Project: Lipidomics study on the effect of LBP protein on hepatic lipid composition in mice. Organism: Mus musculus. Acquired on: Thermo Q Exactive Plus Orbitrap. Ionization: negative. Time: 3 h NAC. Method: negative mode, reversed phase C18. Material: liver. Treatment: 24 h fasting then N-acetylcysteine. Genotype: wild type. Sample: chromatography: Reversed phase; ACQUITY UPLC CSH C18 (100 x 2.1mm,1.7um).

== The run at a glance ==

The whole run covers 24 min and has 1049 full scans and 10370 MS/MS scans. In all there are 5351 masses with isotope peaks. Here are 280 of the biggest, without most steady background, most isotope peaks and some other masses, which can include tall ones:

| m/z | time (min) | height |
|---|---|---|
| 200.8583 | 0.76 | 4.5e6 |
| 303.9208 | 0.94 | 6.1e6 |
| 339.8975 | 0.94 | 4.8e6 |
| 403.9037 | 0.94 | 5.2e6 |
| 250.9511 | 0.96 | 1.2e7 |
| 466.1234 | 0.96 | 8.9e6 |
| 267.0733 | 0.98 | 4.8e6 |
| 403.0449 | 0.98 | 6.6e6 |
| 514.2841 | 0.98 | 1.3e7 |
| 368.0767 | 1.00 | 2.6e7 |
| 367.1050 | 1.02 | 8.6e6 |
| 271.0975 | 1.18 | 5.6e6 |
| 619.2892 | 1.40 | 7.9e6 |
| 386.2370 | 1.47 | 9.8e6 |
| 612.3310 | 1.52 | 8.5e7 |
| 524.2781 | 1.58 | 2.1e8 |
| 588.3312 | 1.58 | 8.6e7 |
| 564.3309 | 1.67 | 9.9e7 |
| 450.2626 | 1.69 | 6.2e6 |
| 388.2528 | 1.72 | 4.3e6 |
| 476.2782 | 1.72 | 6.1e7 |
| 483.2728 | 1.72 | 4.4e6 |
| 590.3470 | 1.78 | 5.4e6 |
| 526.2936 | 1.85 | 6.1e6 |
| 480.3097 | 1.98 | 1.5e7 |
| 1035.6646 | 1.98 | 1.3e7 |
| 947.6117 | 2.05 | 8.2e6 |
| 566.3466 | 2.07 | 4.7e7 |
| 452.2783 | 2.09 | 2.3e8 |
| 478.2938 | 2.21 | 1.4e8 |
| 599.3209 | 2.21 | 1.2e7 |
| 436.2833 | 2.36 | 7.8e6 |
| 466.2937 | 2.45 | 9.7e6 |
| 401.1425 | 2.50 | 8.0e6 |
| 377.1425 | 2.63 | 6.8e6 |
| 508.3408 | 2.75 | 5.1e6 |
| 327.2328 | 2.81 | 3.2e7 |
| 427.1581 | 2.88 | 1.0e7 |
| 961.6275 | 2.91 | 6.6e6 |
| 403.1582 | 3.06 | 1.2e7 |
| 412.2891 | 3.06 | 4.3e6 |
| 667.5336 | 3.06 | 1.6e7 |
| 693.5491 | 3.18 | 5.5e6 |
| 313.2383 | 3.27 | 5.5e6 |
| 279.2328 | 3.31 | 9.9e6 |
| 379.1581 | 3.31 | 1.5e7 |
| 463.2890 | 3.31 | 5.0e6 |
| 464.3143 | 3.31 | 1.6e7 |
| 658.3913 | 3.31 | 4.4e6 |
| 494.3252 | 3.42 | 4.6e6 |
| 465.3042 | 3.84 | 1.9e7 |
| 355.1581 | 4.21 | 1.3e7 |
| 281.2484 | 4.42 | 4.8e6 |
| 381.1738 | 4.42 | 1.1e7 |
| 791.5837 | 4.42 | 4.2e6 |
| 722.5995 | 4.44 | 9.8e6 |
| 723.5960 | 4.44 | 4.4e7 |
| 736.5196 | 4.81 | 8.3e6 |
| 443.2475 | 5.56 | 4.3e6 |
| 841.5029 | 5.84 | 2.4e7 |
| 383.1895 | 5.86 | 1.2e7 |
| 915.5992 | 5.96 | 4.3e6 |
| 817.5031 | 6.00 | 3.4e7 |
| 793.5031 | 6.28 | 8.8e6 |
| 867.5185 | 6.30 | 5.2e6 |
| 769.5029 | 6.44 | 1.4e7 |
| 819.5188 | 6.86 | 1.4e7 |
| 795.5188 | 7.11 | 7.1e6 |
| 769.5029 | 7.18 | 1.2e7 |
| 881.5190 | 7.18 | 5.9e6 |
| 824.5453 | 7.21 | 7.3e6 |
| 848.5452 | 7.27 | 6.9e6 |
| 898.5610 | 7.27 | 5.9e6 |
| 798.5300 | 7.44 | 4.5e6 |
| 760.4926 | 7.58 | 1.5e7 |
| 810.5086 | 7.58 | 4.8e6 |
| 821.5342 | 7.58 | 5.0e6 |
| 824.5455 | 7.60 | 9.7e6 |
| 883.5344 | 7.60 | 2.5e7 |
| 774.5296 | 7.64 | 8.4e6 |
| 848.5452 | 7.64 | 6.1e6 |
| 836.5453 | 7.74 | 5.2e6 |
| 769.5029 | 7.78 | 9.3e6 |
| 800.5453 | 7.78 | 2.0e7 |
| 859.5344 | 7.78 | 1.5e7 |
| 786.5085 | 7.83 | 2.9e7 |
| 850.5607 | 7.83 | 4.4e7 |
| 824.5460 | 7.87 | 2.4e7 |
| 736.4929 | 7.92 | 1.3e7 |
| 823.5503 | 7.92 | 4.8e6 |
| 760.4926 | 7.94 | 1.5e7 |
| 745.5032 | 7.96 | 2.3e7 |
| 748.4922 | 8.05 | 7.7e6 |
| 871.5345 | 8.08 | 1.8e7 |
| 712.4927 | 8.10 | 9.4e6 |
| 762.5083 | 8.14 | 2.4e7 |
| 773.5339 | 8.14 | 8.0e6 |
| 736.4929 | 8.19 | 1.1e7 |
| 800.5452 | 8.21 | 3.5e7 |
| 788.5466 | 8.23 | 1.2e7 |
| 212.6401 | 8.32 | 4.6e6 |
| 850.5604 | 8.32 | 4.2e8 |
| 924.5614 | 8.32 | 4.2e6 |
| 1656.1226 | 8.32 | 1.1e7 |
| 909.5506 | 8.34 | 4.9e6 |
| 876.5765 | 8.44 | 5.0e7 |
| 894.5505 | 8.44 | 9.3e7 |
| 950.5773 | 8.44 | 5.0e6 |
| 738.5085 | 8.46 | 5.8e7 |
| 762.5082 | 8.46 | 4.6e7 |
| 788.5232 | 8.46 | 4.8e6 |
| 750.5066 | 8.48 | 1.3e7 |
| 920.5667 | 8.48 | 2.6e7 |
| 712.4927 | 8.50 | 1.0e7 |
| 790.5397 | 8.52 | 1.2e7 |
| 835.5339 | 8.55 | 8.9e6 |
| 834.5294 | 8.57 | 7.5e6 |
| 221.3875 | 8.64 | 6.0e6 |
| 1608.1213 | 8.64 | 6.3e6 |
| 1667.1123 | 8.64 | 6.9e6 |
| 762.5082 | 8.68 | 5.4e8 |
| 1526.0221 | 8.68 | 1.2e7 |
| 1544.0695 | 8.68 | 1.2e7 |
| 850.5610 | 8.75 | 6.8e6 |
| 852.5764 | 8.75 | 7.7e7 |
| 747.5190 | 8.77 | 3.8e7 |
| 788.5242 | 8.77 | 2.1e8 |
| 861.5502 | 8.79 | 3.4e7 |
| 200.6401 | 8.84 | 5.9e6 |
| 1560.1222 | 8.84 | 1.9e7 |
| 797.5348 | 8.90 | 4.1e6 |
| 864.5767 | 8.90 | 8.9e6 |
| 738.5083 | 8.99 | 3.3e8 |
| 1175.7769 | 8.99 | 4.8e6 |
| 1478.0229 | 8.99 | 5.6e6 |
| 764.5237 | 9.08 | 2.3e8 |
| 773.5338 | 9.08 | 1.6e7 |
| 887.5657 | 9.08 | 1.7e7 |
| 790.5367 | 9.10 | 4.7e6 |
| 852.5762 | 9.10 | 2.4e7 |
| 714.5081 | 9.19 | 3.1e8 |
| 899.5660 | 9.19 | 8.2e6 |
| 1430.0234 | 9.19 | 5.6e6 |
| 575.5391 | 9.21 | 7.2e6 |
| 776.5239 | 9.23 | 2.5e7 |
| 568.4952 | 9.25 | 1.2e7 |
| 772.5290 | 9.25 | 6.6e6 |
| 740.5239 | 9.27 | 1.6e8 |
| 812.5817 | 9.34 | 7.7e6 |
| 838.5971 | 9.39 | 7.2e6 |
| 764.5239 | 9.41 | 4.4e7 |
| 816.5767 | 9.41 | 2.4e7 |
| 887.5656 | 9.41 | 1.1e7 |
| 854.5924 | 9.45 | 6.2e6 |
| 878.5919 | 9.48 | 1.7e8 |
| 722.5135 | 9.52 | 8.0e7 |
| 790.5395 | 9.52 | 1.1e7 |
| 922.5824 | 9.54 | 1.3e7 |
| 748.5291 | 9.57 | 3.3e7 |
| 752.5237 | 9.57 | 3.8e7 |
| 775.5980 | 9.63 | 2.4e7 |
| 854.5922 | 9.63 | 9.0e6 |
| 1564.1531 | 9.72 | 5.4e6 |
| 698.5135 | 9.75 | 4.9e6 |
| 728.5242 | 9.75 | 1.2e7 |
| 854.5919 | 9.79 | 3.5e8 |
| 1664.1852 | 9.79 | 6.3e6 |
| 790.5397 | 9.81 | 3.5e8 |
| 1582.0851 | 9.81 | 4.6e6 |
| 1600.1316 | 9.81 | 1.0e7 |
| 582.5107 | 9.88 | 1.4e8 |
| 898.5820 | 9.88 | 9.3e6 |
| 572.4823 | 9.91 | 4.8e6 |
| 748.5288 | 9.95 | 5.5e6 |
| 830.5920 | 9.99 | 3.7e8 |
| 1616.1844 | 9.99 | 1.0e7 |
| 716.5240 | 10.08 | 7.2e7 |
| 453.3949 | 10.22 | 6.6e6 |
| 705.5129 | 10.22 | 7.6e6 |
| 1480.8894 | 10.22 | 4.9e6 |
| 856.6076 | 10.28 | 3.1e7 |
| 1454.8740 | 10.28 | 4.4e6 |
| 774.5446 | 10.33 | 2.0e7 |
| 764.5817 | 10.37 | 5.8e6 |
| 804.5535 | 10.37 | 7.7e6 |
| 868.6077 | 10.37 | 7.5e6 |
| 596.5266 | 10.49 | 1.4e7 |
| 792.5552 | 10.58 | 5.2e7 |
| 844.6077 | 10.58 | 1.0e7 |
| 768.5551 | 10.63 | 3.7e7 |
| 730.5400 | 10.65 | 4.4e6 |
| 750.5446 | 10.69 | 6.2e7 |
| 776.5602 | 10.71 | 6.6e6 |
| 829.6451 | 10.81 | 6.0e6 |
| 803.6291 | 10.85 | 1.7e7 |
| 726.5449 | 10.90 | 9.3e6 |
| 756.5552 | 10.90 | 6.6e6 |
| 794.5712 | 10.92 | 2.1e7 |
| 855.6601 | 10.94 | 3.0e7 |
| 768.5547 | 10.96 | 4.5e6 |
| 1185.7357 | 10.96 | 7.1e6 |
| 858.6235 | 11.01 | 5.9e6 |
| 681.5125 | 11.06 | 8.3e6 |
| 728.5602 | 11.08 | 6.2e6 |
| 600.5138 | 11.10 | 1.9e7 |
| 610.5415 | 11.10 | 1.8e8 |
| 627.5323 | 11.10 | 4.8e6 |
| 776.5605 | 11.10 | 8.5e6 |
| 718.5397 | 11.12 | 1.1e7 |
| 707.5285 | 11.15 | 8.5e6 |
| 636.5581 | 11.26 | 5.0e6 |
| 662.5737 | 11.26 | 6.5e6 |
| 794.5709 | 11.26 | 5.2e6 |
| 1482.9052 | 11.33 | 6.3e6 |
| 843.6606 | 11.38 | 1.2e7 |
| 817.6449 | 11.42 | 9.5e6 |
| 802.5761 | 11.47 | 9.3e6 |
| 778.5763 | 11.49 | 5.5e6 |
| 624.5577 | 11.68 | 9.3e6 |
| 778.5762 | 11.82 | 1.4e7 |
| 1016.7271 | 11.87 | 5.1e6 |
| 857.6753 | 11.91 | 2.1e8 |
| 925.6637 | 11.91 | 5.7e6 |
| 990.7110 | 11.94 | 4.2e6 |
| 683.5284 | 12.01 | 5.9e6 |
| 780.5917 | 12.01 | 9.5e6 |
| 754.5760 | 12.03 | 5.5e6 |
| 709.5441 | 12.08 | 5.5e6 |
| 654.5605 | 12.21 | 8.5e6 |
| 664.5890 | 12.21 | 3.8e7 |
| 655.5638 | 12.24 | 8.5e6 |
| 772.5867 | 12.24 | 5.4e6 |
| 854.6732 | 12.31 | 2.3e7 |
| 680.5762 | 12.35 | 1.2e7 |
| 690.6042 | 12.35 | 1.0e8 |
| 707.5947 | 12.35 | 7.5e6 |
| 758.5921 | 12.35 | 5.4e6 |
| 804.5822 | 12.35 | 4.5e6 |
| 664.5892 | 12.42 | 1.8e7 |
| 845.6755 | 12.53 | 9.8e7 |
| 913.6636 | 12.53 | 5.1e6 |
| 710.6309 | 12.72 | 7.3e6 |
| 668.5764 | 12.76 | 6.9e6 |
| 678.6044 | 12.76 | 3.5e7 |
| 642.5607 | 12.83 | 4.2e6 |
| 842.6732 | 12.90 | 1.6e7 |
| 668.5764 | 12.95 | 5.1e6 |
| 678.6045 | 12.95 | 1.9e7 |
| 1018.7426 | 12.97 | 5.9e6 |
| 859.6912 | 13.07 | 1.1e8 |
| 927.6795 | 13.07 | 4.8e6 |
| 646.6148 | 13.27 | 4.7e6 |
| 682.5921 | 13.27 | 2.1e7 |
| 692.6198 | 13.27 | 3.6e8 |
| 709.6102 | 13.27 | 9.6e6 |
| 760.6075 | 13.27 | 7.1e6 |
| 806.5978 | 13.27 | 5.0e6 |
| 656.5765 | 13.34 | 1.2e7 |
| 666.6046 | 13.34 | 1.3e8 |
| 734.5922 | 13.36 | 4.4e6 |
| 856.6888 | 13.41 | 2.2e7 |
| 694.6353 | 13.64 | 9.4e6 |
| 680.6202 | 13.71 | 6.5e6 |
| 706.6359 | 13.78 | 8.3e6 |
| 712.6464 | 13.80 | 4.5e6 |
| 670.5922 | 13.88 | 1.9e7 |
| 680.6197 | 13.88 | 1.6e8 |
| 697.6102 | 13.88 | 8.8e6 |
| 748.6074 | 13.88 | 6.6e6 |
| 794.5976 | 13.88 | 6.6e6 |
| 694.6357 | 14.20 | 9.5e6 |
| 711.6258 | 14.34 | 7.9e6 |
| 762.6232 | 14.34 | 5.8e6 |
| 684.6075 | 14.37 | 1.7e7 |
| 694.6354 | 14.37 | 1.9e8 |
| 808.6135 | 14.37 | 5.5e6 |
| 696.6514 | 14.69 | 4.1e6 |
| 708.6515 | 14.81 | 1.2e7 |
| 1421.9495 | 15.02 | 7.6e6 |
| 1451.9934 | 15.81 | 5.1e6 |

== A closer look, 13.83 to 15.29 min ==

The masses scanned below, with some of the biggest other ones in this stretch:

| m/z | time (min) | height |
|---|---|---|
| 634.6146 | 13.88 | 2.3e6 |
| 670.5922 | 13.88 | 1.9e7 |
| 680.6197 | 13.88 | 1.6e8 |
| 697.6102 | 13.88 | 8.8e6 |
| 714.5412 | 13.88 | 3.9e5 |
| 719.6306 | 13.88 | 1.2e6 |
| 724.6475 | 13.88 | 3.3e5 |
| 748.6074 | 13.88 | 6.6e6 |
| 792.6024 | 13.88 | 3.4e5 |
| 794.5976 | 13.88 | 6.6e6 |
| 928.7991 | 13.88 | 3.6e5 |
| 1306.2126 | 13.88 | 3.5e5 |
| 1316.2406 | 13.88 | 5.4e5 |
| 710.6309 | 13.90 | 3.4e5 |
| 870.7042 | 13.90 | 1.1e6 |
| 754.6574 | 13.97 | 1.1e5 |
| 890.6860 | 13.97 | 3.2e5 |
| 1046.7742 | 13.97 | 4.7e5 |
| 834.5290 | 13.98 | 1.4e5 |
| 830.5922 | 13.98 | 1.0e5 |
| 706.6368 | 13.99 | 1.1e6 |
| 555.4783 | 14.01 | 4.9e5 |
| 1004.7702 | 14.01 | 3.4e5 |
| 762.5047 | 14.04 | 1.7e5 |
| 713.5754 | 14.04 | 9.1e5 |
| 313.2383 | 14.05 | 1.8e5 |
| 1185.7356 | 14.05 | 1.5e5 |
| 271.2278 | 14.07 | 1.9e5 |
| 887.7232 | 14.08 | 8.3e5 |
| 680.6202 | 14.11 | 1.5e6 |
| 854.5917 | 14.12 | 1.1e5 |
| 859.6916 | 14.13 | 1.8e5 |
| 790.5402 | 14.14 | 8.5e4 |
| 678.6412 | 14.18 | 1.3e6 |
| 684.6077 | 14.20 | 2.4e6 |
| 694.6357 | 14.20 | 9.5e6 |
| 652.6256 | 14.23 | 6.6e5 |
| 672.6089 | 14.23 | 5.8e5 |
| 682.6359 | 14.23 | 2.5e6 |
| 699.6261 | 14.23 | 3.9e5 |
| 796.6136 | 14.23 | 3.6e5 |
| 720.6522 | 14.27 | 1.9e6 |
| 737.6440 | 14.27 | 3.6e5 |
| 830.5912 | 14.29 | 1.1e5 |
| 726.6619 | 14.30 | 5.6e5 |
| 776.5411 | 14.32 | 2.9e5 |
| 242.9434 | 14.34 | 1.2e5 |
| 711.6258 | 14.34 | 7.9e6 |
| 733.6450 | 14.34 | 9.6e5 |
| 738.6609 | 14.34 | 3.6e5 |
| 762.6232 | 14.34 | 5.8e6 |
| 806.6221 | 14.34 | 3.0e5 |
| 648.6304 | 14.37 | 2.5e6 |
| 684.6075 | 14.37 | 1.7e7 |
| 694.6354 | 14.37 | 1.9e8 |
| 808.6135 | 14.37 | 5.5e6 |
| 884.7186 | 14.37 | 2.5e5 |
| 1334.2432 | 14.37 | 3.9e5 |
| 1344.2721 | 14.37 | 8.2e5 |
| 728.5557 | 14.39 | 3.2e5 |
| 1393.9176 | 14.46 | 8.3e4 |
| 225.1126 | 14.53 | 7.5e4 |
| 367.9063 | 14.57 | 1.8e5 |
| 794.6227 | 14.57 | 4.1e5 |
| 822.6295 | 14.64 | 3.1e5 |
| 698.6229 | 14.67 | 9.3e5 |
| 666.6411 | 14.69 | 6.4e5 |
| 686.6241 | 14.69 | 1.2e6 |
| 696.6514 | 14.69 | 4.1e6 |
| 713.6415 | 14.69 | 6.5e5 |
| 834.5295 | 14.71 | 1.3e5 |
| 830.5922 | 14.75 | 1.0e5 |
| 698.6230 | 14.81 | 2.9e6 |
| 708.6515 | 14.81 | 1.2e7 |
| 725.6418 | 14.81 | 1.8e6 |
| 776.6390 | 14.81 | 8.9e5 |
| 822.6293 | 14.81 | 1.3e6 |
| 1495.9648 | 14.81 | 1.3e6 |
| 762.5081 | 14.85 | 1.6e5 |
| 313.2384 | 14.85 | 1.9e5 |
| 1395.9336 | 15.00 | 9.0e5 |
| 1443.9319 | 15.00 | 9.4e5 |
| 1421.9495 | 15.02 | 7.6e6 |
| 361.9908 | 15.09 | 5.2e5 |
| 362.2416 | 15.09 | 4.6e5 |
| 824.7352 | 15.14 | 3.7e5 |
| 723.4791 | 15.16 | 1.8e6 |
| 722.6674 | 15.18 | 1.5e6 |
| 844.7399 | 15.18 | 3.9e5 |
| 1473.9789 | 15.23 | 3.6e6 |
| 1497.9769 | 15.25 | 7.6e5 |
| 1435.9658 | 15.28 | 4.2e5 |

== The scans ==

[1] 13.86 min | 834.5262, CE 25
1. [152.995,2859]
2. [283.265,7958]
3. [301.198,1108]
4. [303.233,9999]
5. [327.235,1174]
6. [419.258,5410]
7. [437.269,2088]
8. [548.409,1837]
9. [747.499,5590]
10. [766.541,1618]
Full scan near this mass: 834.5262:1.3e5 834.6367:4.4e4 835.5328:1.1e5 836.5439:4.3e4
Best ion formula, uncertain: C46H77NO10P-. This scan alone may not settle the call. Confidence 0.54.
Peaks:
437.269 C28H37O4-
419.258 C28H35O3-
303.233 C20H31O2-
283.265 C18H35O2-
152.995 C3H6O5P-

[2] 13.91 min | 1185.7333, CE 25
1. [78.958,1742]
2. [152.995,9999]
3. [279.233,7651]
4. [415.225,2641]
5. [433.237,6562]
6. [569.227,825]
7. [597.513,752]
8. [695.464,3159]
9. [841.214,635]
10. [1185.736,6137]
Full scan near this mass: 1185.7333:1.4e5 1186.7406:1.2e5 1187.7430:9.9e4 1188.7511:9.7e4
Ion C63H111O16P2-, likely [M-H]- of C63H112O16P2; structure open. Confidence 0.74.
Peaks:
1185.736 precursor
433.237 C21H38O7P-
415.225 C21H36O6P-
279.233 C18H31O2-
152.995 C3H6O5P-
Chance of each structure for C63H112O16P2 [M-H]-:
0.43 CCCCCC=CCC=CCCCCCCCC(=O)OCC(O)COP(=O)(O)OCC(O)COP(=O)(O)OCC(COC(=O)CCCCCCCC=CCC=CCCCCC)OC(=O)CCCCCCCC=CCC=CCCCCC
0.15 1,2,2'-trilinoleoyl-,1'-monolysocardiolipin, CCCCCC=CCC=CCCCCCCCC(=O)OCC(COP(=O)(O)OCC(O)COP(=O)(O)OCC(CO)OC(=O)CCCCCCCC=CCC=CCCCCC)OC(=O)CCCCCCCC=CCC=CCCCCC
0.42 not listed

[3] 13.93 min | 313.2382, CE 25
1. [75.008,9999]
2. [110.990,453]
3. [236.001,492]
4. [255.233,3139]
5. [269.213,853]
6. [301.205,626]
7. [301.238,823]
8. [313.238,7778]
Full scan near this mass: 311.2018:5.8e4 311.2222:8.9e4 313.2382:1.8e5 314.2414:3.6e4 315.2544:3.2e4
Ion C18H33O4-, likely [M-H]- of C18H34O4; structure open.

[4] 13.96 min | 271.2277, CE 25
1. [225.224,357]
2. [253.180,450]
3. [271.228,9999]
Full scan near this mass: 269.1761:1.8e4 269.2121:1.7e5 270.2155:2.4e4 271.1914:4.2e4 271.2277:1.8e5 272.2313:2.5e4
Ion formula C16H31O3-; adduct and structure open. This scan alone may not settle the call.

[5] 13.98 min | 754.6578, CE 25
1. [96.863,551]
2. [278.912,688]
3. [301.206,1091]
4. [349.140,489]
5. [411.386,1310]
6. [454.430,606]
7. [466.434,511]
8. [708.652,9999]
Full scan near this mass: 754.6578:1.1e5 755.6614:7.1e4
Ion formula C45H88NO7-; adduct and structure open. This scan alone may not settle the call. Confidence 0.98.
Peaks:
708.652 C44H86NO5- (CH2O2 lost)
411.386 C29H49N-•

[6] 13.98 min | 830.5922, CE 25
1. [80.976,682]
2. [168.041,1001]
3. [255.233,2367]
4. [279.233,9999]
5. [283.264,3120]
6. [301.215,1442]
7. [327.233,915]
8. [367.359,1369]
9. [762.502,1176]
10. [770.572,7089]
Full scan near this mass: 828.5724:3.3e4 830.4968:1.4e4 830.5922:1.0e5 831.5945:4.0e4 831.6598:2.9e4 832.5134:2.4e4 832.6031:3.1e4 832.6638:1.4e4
Level 3: PC 18:0_18:2 | C44H84NO8P | [M+HCOO]-.
Peaks:
770.572 C43H81NO8P- (C2H4O2 lost)
327.233 C22H31O2-
283.264 C18H35O2-
279.233 C18H31O2-
255.233 C16H31O2-
80.976 H2O3P-

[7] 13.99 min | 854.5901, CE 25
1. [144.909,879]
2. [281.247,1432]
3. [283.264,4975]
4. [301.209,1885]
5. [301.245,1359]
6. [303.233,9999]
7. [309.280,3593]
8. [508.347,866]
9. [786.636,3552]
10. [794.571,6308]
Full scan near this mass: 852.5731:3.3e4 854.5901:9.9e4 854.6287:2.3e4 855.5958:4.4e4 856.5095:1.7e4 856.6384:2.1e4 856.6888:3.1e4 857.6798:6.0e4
PC 18:0_20:4, C46H84NO8P, [M+HCOO]-; phosphatidylcholine by its class-specific fragments. Double-bond positions are not determined.
Peaks:
794.571 C45H81NO8P- (C2H4O2 lost)
309.280 C20H37O2-
303.233 C20H31O2-
283.264 C18H35O2-

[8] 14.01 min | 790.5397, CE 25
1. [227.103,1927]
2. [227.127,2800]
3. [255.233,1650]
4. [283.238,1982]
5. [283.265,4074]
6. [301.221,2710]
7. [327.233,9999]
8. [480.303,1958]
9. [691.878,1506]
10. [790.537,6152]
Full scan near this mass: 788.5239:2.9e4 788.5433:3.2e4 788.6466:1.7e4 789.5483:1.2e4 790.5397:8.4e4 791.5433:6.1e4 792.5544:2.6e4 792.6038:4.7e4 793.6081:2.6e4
Ion C45H77NO8P-, likely [M-H]- of C45H78NO8P; structure open.

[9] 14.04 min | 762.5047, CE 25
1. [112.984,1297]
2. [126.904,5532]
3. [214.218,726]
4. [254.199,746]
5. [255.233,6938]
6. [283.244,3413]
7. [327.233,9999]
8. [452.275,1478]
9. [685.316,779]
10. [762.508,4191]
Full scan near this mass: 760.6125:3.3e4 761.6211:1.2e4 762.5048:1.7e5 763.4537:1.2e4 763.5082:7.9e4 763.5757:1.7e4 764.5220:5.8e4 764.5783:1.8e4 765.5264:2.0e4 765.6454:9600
Lipid PE 38:6 (C43H74NO8P, [M-H]-); chains and positions are not fixed. Confidence 0.98.
Peaks:
762.508 precursor
327.233 C22H31O2-
255.233 C16H31O2-
214.218 C13H28NO-

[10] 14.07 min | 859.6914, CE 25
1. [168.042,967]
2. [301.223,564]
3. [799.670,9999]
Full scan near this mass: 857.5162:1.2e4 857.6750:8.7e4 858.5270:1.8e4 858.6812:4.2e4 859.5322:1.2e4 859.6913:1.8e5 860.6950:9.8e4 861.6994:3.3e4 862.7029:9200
sphingomyelin; SM 42:1;O2; C47H95N2O6P; [M+HCOO]-.
Peaks:
799.670 C46H92N2O6P- (C2H4O2 lost)
168.042 C4H11NO4P-

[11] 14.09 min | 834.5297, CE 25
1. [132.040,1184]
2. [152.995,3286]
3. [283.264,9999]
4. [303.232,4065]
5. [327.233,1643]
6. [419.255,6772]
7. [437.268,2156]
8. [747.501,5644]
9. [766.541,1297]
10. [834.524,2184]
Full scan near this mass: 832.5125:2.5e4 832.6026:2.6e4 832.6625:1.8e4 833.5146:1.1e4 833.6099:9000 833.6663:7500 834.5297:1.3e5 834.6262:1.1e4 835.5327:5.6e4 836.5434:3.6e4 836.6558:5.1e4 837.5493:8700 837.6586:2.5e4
Ion C46H77NO10P-, likely [M-H]- of C46H78NO10P; structure open. Confidence 0.96.
Peaks:
834.524 precursor
437.268 C21H42O7P-
419.255 C21H40O6P-
327.233 C22H31O2-
283.264 C18H35O2-

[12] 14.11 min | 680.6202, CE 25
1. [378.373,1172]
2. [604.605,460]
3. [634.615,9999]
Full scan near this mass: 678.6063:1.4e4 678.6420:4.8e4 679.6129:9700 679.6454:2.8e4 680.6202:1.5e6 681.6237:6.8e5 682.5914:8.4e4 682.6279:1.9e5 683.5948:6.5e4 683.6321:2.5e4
Ion formula C42H82NO5-; adduct and structure open. Confidence 1.00. Likely class: Sphingolipids.
Peaks:
634.615 C41H80NO3- (CH2O2 lost)

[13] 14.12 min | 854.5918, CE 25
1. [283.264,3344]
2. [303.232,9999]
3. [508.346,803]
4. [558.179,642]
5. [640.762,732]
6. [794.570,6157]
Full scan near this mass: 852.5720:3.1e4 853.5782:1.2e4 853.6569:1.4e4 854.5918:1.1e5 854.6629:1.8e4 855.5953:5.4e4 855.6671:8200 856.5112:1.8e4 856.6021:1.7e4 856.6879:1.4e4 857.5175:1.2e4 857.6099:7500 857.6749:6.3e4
phosphatidylcholine; PC 18:0_20:4; C46H84NO8P; [M+HCOO]-. Chain lengths come from the fragments; sn-positions and double-bond positions are open.
Peaks:
794.570 C45H81NO8P- (C2H4O2 lost)
303.232 C20H31O2-
283.264 C18H35O2-

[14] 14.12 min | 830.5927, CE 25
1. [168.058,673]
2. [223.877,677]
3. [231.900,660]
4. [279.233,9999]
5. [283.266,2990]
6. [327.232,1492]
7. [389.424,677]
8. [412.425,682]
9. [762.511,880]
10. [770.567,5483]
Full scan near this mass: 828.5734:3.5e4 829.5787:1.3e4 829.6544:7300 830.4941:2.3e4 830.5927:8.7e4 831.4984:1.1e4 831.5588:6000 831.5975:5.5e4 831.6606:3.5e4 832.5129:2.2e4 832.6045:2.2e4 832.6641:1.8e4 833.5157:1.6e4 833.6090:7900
Ion C45H85NO10P-, likely [M+HCOO]- of C44H84NO8P; structure open. Confidence 0.96.
Peaks:
327.232 C22H31O2-
279.233 C18H31O2-

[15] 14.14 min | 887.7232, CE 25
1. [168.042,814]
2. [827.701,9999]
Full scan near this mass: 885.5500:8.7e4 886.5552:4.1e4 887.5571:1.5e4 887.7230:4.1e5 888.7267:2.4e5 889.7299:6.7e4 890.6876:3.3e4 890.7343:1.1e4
sphingomyelin; SM 44:1;O2; C49H99N2O6P; [M+HCOO]-.
Peaks:
827.701 C48H96N2O6P- (C2H4O2 lost)

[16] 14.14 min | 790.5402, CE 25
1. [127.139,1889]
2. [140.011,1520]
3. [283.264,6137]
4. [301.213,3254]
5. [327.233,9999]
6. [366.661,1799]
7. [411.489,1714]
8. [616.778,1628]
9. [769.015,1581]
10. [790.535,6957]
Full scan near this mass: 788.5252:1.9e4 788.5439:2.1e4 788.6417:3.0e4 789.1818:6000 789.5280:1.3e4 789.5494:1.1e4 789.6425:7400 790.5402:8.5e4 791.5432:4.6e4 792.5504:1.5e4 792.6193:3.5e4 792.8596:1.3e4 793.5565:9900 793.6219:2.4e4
Level 3: PE 18:0_22:6 | C45H78NO8P | [M-H]-. Double-bond positions are not determined.
Peaks:
790.535 precursor
327.233 C22H31O2-
283.264 C18H35O2-
140.011 C2H7NO4P-

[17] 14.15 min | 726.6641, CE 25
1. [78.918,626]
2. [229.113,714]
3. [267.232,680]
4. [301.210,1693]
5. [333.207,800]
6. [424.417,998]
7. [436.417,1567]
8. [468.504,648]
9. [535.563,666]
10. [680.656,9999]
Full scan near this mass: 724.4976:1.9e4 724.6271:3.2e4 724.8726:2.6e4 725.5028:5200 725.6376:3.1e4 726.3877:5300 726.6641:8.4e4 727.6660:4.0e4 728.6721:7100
Ion formula C44H88NO6-; adduct and structure open. Confidence 1.00.
Peaks:
680.656 C43H86NO4- (CH2O2 lost)
436.417 C28H54NO2-
424.417 C27H54NO2-
267.232 C17H31O2-

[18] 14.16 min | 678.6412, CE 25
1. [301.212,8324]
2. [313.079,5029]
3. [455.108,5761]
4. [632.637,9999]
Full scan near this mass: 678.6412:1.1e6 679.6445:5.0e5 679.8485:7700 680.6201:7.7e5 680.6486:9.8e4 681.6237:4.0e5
Ion formula C43H84NO4-; adduct and structure open. Some main peaks are unassigned, so the spectrum may be mixed.

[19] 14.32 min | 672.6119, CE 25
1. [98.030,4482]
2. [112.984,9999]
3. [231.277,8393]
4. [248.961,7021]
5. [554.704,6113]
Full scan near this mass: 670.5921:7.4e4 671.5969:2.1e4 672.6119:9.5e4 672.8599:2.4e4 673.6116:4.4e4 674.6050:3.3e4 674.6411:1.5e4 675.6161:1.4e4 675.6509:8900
Reads as inorganic or metal-containing ion. Confidence 0.65.

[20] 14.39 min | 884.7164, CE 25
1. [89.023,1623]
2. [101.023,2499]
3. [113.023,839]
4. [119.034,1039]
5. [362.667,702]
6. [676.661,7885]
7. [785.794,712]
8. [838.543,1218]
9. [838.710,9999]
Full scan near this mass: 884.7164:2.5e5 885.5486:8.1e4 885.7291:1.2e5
Ion formula C51H98NO10-; adduct and structure open.

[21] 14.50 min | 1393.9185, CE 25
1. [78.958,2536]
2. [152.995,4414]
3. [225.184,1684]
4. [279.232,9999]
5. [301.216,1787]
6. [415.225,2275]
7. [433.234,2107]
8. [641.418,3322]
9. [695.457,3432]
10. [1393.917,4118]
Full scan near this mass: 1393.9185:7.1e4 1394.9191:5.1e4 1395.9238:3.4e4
Best ion formula, uncertain: C77H135O17P2-. Confidence 0.51.
Peaks:
1393.917 precursor
415.225 C21H36O6P-
301.216 C20H29O2-
279.232 C18H31O2-
152.995 C3H6O5P-

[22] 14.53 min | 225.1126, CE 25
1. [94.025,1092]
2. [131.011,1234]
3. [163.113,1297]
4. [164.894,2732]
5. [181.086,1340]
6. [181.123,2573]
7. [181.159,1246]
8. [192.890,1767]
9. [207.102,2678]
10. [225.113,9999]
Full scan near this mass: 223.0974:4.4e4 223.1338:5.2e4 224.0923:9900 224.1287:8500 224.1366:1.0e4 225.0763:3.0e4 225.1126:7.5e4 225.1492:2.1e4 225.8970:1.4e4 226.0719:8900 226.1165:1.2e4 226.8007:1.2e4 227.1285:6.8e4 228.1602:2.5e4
Best ion formula, uncertain: C12H17O4-.

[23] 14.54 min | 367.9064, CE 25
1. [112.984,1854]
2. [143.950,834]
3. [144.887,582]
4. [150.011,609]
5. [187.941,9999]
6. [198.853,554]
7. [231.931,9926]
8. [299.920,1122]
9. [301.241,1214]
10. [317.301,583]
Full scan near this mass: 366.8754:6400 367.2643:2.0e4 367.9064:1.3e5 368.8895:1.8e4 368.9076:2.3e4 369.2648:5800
Reads as inorganic or metal-containing ion. Confidence 0.80.

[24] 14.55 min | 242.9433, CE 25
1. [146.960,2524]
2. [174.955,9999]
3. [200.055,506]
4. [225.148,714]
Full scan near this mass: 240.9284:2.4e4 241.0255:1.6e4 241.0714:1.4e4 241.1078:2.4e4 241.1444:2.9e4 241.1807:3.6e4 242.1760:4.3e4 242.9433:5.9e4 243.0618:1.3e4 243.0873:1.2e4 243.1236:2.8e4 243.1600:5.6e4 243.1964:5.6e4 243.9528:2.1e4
Reads as inorganic or metal-containing ion. Confidence 0.80. The spectrum may be mixed.

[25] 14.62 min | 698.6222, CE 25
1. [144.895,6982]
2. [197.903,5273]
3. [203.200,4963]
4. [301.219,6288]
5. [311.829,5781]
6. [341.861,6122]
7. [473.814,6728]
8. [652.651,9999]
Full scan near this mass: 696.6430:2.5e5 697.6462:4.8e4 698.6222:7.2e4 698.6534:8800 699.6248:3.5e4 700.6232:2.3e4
Reads as inorganic or metal-containing ion. Confidence 0.65.

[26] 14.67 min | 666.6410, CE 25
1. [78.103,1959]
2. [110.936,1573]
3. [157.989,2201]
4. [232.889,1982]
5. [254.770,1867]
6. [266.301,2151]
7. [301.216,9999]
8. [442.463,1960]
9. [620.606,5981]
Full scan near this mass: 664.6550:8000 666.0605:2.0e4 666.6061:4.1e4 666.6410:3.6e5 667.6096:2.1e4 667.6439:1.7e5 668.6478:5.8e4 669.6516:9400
Best ion formula, uncertain: C42H84NO4-.

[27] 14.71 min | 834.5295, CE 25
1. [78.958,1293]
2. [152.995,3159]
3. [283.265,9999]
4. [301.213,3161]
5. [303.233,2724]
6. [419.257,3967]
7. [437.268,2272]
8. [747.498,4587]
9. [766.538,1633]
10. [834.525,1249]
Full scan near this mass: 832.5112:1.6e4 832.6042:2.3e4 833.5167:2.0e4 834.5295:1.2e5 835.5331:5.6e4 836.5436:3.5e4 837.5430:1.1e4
Tentatively the lipid PS 40:6 (C46H78NO10P, [M-H]-). This spectrum alone may not be enough to confirm it. Confidence 0.64.
Peaks:
834.525 precursor
747.498 C43H72O8P- (C3H5NO2 lost)
437.268 C21H42O7P-
419.257 C21H40O6P-
303.233 C20H31O2-
283.265 C18H35O2-

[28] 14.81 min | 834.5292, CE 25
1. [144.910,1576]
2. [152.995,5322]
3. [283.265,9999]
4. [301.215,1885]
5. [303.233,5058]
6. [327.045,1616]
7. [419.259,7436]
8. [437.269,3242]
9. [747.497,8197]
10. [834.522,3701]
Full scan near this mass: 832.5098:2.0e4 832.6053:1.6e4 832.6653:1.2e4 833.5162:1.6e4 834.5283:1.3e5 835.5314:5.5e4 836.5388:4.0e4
Ion formula C46H77NO10P-; adduct and structure open. Confidence 1.00. Likely class: Glycerophospholipids.
Peaks:
834.522 precursor
747.497 C43H72O8P- (C3H5NO2 lost)
437.269 C28H37O4-
419.259 C28H35O3-
303.233 C20H31O2-
283.265 C18H35O2-
152.995 C3H6O5P-

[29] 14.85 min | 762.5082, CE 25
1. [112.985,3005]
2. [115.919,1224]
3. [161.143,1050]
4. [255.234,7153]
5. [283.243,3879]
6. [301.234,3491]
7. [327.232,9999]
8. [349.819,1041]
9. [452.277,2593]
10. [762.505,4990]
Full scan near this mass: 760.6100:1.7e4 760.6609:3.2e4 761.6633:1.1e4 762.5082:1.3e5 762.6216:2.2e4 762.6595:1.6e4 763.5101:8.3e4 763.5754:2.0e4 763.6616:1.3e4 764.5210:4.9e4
Ion C43H73NO8P-, likely [M-H]- of C43H74NO8P; structure open. Confidence 0.95.
Peaks:
762.505 precursor
452.277 C21H43NO7P-
327.232 C22H31O2-
283.243 C21H31-

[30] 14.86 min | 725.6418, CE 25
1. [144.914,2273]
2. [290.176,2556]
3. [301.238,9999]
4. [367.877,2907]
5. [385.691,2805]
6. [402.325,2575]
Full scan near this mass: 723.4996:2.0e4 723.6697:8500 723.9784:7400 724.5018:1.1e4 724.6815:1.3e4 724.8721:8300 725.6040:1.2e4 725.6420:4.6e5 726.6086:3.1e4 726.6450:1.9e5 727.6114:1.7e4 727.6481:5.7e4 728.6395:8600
Formula candidates: C43H85N2O6- 0.28.

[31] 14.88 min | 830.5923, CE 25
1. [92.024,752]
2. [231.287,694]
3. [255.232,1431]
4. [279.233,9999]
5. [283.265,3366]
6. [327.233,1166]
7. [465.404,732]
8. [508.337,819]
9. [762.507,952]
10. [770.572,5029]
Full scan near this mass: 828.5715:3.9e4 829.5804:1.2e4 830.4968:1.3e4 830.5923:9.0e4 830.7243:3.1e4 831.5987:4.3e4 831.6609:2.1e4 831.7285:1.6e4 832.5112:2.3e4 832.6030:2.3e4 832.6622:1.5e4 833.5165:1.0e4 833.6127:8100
[M+HCOO]- of PC 18:0_18:2, C44H84NO8P (rule-based lipid annotation).
Peaks:
770.572 C43H81NO8P- (C2H4O2 lost)
327.233 C22H31O2-
279.233 C18H31O2-
255.232 C16H31O2-

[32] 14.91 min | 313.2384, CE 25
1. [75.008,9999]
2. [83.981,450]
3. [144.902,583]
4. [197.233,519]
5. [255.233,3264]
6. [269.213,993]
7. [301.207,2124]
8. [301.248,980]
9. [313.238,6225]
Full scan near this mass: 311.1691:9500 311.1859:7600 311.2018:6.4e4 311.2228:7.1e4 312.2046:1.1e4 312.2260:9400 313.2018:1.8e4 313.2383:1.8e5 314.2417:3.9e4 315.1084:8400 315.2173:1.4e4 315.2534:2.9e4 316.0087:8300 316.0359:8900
Ion C18H33O4-, likely [M-H]- of C18H34O4; structure open.

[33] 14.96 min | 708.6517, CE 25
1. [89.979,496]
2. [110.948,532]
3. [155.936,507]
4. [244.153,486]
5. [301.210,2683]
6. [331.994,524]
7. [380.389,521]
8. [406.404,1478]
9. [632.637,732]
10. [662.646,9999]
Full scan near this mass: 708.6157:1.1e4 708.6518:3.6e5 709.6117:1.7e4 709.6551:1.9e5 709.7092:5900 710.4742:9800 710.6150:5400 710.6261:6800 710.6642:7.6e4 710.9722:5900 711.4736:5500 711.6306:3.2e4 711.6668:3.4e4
Ion formula C44H86NO5-; adduct and structure open. Confidence 0.99.
Peaks:
662.646 C43H84NO3- (CH2O2 lost)
380.389 C25H50NO-

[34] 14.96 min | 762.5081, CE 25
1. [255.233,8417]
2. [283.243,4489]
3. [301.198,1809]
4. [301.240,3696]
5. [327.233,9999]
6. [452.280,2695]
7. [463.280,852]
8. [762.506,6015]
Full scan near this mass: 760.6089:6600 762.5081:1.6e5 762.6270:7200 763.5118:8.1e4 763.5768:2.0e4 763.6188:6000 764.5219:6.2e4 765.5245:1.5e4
Ion C43H73NO8P-, likely [M-H]- of C43H74NO8P; structure open. Confidence 0.98.
Peaks:
762.506 precursor
452.280 C28H38NO4-
327.233 C22H31O2-
283.243 C21H31-
255.233 C16H31O2-

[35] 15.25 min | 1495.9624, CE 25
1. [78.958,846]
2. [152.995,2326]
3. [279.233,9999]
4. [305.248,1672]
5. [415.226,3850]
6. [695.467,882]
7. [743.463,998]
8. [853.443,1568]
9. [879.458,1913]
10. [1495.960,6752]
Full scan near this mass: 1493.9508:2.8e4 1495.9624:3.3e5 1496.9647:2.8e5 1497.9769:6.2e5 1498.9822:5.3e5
Best ion formula, uncertain: C85H141O17P2-. Confidence 0.77. Likely class: Glycerophospholipids.
Peaks:
1495.960 precursor
415.226 C21H36O6P-
305.248 C20H33O2-
279.233 C18H31O2-
152.995 C3H6O5P-

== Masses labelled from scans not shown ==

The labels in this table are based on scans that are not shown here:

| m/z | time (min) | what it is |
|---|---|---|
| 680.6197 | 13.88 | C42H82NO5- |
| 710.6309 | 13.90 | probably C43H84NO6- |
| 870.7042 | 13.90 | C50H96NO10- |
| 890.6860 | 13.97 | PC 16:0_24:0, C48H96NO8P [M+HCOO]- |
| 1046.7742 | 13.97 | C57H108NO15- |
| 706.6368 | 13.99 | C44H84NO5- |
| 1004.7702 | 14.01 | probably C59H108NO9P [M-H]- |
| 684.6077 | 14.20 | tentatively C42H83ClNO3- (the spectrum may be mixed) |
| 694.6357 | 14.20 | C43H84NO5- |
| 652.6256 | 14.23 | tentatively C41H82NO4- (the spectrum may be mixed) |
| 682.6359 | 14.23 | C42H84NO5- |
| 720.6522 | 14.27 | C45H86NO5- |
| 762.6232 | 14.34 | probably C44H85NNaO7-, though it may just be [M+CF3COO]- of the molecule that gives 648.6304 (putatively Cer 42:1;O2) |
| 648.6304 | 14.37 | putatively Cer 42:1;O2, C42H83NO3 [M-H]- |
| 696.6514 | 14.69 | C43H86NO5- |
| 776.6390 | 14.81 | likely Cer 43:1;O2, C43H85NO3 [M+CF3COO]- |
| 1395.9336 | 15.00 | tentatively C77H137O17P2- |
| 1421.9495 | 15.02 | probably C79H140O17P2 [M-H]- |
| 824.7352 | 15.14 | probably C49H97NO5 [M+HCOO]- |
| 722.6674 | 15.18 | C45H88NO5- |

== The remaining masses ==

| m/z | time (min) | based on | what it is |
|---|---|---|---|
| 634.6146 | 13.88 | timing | probably [M-H]- of the molecule that gives 680.6197 (C41H81NO3) |
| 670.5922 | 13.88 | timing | probably [M+Cl]- of the molecule that gives 680.6197 (C41H81NO3) |
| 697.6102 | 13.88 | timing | probably [M+NO3]- of the molecule that gives 680.6197 (C41H81NO3) |
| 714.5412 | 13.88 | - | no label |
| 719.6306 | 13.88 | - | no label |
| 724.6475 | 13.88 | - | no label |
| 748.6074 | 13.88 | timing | probably [M+HCOO+HCOONa]- of the molecule that gives 680.6197 (C41H81NO3) |
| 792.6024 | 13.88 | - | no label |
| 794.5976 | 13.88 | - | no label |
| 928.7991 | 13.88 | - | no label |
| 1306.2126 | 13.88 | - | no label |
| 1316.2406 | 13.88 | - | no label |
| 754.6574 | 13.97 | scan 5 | probably C45H88NO7- |
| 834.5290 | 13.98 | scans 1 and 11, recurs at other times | probably C46H78NO10P [M-H]- (perhaps background, or a peak's tail) |
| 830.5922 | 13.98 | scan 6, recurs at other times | PC 18:0_18:2, C44H84NO8P [M+HCOO]- (perhaps background, or a peak's tail) |
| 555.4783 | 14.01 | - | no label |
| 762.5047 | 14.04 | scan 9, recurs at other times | PE 38:6, C43H74NO8P [M-H]- (perhaps background, or a peak's tail) |
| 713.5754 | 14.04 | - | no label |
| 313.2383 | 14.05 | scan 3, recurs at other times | probably C18H34O4 [M-H]- (perhaps background, or a peak's tail) |
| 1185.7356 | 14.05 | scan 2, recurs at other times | probably C63H112O16P2 [M-H]- (perhaps background, or a peak's tail) |
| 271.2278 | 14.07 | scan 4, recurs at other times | probably C16H31O3- (perhaps background, or a peak's tail) |
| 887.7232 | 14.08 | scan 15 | SM 44:1;O2, C49H99N2O6P [M+HCOO]- |
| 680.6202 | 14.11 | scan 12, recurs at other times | C42H82NO5- (perhaps background, or a peak's tail) |
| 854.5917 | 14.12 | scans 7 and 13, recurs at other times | PC 18:0_20:4, C46H84NO8P [M+HCOO]- (perhaps background, or a peak's tail) |
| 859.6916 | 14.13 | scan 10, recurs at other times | SM 42:1;O2, C47H95N2O6P [M+HCOO]- (perhaps background, or a peak's tail) |
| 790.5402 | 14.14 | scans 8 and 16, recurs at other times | PE 18:0_22:6, C45H78NO8P [M-H]- (perhaps background, or a peak's tail) |
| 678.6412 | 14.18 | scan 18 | probably C43H84NO4- (the spectrum may be mixed) |
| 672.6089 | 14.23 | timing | probably [M+Cl]- of the molecule that gives 682.6359 (C41H83NO3) |
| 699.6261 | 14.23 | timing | probably [M+NO3]- of the molecule that gives 682.6359 (C41H83NO3) |
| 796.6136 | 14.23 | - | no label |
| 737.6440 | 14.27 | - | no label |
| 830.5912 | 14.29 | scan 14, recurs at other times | probably C44H84NO8P [M+HCOO]- (perhaps background, or a peak's tail) |
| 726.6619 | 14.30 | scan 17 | C44H88NO6- |
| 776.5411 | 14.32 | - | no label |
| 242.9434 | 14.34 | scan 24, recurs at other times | probably an inorganic or metal-containing ion (perhaps background, or a peak's tail) |
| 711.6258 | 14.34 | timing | probably [M+NO3]- of the molecule that gives 648.6304 (putatively Cer 42:1;O2) |
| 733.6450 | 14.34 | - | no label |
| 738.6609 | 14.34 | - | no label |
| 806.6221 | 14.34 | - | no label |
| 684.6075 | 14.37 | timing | probably [M+Cl]- of the molecule that gives 648.6304 (putatively Cer 42:1;O2) |
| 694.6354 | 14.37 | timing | probably [M+HCOO]- of the molecule that gives 648.6304 (putatively Cer 42:1;O2) |
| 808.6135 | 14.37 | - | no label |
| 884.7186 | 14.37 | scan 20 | probably C51H98NO10- |
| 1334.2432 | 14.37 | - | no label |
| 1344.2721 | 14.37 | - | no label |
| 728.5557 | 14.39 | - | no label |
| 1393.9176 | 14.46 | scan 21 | tentatively C77H135O17P2- |
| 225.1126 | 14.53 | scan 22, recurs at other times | tentatively C12H17O4- (perhaps background, or a peak's tail) |
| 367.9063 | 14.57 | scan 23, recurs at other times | probably an inorganic or metal-containing ion (perhaps background, or a peak's tail) |
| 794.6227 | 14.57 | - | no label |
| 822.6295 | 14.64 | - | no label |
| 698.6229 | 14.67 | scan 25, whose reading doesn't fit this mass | no label |
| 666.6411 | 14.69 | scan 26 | tentatively C42H84NO4- |
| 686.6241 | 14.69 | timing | probably [M+Cl]- of the molecule that gives 696.6514 (C42H85NO3) |
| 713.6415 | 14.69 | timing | probably [M+NO3]- of the molecule that gives 696.6514 (C42H85NO3) |
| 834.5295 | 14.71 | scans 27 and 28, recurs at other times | tentatively PS 40:6, C46H78NO10P [M-H]- (perhaps background, or a peak's tail) |
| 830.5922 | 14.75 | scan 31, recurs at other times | PC 18:0_18:2, C44H84NO8P [M+HCOO]- (perhaps background, or a peak's tail) |
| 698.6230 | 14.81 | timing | probably [M+Cl]- of the molecule that gives 776.6390 (likely Cer 43:1;O2) |
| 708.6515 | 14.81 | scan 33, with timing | probably [M+HCOO]- of the molecule that gives 776.6390 (likely Cer 43:1;O2) |
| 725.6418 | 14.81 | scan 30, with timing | probably [M+NO3]- of the molecule that gives 776.6390 (likely Cer 43:1;O2) |
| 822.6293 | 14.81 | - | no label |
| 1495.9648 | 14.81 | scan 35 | tentatively C85H141O17P2- |
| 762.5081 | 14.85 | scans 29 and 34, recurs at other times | probably C43H74NO8P [M-H]- (perhaps background, or a peak's tail) |
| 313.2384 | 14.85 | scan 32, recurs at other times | probably C18H34O4 [M-H]- (perhaps background, or a peak's tail) |
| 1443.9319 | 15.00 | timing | probably [M+Na-2H]- of the molecule that gives 1421.9495 (C79H140O17P2) |
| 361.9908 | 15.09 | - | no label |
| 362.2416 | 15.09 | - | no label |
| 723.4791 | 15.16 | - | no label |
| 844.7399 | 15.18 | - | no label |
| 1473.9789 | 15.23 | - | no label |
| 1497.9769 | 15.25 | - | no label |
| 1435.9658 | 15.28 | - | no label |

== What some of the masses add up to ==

- At 13.88 min, 5 masses probably come from one molecule, C41H81NO3: 680.6197 [M+HCOO]-, 634.6146 [M-H]-, 670.5922 [M+Cl]-, 697.6102 [M+NO3]- and 748.6074 [M+HCOO+HCOONa]-.
- At 14.23 min, 3 masses probably come from one molecule, C41H83NO3: 682.6359 [M+HCOO]-, 672.6089 [M+Cl]- and 699.6261 [M+NO3]-.
- At 14.37 min, 4 masses probably come from one molecule, putatively Cer 42:1;O2 (C42H83NO3): 648.6304 [M-H]-, 694.6354 [M+HCOO]-, 684.6075 [M+Cl]- and 711.6258 [M+NO3]-.
- At 14.69 min, 3 masses probably come from one molecule, C42H85NO3: 696.6514 [M+HCOO]-, 686.6241 [M+Cl]- and 713.6415 [M+NO3]-.
- At 14.81 min, 4 masses probably come from one molecule, likely Cer 43:1;O2 (C43H85NO3): 776.6390 [M+CF3COO]-, 708.6515 [M+HCOO]-, 698.6230 [M+Cl]- and 725.6418 [M+NO3]-.
- At 15.02 min, 2 masses probably come from one molecule, C79H140O17P2: 1421.9495 [M-H]- and 1443.9319 [M+Na-2H]-.